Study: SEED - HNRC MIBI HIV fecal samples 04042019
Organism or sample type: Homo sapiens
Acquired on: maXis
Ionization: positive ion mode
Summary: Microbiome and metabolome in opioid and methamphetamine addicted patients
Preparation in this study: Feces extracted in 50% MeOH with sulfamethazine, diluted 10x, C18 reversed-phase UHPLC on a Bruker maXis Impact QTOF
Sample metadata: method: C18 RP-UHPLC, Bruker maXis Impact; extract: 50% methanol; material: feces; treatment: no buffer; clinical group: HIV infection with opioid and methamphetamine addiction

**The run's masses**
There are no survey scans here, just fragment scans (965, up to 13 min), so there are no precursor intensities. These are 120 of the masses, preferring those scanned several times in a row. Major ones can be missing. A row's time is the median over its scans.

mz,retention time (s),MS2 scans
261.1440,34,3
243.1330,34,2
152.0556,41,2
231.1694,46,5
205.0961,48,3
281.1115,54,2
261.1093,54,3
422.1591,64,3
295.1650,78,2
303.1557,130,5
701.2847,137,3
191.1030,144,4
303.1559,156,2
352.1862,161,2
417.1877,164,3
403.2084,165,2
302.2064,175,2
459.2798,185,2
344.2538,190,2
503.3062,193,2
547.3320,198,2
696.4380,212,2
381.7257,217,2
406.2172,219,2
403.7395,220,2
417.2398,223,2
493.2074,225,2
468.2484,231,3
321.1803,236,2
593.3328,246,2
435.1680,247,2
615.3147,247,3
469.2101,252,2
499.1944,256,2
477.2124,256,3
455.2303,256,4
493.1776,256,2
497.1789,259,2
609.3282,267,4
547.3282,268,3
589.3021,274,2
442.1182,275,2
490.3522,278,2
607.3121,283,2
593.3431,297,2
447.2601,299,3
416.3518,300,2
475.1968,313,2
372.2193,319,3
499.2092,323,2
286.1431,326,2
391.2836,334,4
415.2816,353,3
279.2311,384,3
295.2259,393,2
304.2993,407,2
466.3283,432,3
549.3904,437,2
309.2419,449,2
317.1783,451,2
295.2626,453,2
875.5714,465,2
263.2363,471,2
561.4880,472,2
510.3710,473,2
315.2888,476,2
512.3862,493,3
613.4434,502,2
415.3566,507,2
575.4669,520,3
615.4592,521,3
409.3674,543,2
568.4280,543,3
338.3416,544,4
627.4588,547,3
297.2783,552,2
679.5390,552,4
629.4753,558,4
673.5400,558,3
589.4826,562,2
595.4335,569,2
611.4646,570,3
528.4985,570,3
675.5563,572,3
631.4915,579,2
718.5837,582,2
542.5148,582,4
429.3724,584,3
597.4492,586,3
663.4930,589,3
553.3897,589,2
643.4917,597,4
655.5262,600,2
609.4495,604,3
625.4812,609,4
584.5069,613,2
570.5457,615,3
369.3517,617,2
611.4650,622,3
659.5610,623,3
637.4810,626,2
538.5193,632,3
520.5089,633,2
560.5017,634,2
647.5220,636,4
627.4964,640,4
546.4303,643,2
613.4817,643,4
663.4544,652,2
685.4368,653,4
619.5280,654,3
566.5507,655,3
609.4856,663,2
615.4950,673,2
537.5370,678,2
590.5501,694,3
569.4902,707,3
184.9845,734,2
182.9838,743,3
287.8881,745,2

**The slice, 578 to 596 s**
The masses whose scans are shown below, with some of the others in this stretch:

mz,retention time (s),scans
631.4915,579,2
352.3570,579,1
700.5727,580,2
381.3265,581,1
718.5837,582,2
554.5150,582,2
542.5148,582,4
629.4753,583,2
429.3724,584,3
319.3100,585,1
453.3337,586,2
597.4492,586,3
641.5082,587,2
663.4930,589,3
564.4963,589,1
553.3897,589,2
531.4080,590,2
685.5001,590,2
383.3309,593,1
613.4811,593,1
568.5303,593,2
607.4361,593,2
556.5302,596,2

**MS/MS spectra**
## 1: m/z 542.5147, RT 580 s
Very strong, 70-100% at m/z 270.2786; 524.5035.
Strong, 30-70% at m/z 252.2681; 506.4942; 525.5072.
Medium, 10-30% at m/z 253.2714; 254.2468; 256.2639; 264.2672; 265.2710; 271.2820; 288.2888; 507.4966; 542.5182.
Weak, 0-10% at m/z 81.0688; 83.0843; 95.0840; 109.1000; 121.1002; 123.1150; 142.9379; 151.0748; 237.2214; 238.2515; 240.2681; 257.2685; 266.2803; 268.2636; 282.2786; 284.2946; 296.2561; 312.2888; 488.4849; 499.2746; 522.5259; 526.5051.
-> Composition C33H68NO4+; not identified further. A better scan would help confirm this.

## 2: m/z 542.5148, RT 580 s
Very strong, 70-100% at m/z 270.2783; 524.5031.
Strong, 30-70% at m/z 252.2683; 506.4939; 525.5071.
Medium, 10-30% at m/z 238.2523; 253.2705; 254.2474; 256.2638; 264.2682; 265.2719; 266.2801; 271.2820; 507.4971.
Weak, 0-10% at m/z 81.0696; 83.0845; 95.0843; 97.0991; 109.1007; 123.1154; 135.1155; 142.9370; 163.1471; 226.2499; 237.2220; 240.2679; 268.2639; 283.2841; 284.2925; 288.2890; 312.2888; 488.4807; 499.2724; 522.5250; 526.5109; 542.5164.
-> Composition C33H68NO4+; not identified further. A better scan would help confirm this.

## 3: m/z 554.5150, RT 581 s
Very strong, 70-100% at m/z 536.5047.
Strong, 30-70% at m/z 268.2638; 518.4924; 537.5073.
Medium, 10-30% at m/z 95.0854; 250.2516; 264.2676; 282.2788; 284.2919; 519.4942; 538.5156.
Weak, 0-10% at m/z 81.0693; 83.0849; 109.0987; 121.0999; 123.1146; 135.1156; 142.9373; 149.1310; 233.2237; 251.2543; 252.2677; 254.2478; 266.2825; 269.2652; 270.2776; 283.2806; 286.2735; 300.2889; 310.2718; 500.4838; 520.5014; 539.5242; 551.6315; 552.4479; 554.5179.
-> Mass differences fit 2 H2O to 518.4924. Small ions: 149.1310 C11H17+, 135.1156 C10H15+, 121.0999 C9H13+, 95.0854 C7H11+.

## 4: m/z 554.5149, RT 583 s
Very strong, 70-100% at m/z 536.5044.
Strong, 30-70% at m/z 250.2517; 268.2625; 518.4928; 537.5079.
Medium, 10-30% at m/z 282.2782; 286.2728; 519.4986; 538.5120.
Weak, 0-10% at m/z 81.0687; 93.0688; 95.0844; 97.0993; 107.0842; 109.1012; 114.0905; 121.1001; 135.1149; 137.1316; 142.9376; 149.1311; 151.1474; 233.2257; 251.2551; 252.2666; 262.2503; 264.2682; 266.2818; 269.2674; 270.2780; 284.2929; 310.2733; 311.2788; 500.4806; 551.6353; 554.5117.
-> Composition C34H68NO4+; not identified further.
Fragment ions:
- 554.5117 C34H68NO4+ precursor
- 286.2728 C17H36NO2+
- 284.2929 C18H38NO+
- 282.2782 C18H36NO+
- 268.2625 C17H34NO+
- 266.2818 C18H36N+
- 250.2517 C17H32N+
- 233.2257 C17H29+
- 149.1311 C11H17+
- 135.1149 C10H15+
- 121.1001 C9H13+
- 95.0844 C7H11+
- 81.0687 C6H9+

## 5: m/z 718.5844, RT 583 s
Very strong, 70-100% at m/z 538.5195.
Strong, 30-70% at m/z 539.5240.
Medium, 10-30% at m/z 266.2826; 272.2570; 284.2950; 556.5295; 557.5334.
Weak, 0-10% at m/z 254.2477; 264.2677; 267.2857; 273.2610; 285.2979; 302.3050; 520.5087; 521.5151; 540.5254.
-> Composition C40H80NO9+; not identified further. A better scan would help confirm this.

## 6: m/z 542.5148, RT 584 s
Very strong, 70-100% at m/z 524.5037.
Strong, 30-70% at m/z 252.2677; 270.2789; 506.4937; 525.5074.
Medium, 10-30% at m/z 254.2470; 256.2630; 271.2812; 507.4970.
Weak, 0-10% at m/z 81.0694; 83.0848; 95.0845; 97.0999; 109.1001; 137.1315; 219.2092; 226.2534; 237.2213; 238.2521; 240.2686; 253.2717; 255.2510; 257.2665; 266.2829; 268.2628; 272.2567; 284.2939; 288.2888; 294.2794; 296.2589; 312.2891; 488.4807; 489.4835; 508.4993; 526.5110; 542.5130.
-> Composition C33H68NO4+; not identified further. A better scan would help confirm this.

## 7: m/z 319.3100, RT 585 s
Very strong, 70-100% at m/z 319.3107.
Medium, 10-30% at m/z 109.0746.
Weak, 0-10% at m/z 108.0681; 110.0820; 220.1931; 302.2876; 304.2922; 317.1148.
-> Small ions: 109.0746 C6H9N2+. Formula candidates: C21H39N2+ 0.24.

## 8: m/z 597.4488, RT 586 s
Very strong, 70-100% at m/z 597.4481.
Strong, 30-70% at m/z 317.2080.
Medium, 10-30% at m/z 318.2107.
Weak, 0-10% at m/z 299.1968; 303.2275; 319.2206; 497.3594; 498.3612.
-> Formula candidates: C33H61N2O7+ 0.08.

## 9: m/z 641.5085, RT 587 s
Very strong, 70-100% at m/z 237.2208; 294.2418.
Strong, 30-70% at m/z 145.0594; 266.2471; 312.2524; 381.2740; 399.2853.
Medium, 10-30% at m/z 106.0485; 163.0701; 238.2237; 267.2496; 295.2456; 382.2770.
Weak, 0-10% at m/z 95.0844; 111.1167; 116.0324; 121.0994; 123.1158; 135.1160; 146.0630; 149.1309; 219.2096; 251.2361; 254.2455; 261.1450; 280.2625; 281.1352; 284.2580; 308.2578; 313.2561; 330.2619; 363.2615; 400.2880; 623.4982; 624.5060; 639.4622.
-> Composition C36H69N2O7+; not identified further.
Fragment ions:
- 330.2619 C18H36NO4+
- 312.2524 C18H34NO3+
- 294.2418 C18H32NO2+
- 280.2625 C18H34NO+
- 266.2471 C17H32NO+
- 261.1450 C16H21O3+
- 251.2361 C17H31O+
- 219.2096 C16H27+
- 163.0701 C5H11N2O4+
- 149.1309 C11H17+
- 145.0594 C5H9N2O3+
- 135.1160 C10H15+
- 123.1158 C9H15+
- 121.0994 C9H13+
- 116.0324 C4H6NO3+
- 111.1167 C8H15+
- 106.0485 C3H8NO3+

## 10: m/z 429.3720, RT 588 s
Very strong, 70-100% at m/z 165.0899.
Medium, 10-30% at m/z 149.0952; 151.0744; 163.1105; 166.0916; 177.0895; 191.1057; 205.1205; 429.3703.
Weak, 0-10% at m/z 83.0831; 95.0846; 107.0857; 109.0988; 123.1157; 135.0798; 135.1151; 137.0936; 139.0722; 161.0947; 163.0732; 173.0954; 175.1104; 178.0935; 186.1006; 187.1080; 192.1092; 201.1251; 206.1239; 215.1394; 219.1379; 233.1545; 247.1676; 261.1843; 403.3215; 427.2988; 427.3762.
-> Likely formula C29H48O2 ([M+H]+, ion C29H49O2+).
Fragment ions:
- 429.3703 C29H49O2+ precursor
- 205.1205 C13H17O2+
- 191.1057 C12H15O2+
- 177.0895 C11H13O2+
- 175.1104 C12H15O+
- 165.0899 C10H13O2+
- 163.1105 C11H15O+
- 151.0744 C9H11O2+
- 149.0952 C10H13O+
- 135.0798 C9H11O+
- 95.0846 C7H11+

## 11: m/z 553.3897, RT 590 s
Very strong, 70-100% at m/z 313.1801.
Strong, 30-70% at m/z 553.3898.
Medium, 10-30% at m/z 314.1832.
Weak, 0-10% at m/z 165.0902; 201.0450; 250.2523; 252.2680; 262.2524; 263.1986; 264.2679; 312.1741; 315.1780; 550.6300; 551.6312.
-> Tentative composition C30H58NaO5S+.
Structure candidates for C30H58O5S [M+Na]+, most likely first:
- 0.37 Didodecyl 3,3'-sulphinylbispropionate, CCCCCCCCCCCCOC(=O)CC[S+]([O-])CCC(=O)OCCCCCCCCCCCC
- 0.63 none of these
Fragment ions:
- 553.3898 C30H58NaO5S+ precursor
- 313.1801 C17H29O3S+
- 263.1986 C17H27O2+

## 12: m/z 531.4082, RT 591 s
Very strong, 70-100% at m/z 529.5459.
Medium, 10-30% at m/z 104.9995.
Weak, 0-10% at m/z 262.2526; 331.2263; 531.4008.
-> Composition C30H59O5S+; not identified further. A better scan would help confirm this. Much of the strong signal is not assigned to this ion.

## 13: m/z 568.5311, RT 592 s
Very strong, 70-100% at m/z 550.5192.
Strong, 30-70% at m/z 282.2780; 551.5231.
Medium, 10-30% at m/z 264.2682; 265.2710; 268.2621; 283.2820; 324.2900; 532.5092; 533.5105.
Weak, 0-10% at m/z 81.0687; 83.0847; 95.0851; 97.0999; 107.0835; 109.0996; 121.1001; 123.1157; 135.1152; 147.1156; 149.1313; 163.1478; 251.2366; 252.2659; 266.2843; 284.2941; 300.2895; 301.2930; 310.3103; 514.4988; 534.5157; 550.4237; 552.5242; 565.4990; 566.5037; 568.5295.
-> Tentative composition C35H70NO4+.

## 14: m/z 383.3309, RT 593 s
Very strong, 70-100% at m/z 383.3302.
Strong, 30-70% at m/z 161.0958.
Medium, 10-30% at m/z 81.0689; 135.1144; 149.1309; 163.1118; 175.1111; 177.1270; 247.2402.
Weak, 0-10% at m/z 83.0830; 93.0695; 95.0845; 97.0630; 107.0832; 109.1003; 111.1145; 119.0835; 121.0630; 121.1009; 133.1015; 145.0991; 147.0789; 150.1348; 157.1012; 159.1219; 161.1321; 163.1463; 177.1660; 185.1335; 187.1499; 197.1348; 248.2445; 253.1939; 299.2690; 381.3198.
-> Small ions: 163.1463 C12H19+, 159.1219 C6H15N4O+, 149.1309 C11H17+, 145.0991 C11H13+, 121.1009 C9H13+, 109.1003 C8H13+, 95.0845 C7H11+, 93.0695 C7H9+, 81.0689 C6H9+.

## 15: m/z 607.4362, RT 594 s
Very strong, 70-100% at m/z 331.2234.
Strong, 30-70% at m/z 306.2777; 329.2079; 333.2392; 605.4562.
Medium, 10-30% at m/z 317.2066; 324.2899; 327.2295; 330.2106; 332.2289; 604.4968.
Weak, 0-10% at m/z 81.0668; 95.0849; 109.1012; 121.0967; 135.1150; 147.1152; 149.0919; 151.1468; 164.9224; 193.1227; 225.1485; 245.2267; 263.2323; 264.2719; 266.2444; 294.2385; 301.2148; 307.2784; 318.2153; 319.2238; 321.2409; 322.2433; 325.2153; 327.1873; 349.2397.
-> Small ions: 147.1152 C11H15+, 109.1012 C8H13+.

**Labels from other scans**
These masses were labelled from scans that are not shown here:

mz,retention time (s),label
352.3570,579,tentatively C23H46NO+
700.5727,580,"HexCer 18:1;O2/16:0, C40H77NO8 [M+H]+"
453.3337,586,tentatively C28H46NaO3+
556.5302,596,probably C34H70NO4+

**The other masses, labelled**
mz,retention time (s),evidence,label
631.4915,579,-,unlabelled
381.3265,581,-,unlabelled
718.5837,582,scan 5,probably C40H80NO9+
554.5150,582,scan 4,C34H68NO4+
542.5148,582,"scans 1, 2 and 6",probably C33H68NO4+
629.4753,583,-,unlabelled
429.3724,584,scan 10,probably C29H48O2 [M+H]+
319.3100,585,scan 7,unlabelled
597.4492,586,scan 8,unlabelled
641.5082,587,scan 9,C36H69N2O7+
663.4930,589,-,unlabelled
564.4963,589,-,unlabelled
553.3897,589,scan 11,tentatively C30H58NaO5S+
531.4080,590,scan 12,probably C30H59O5S+ (the spectrum may be mixed)
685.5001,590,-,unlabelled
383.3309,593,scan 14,unlabelled
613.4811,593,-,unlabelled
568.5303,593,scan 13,tentatively C35H70NO4+
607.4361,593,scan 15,unlabelled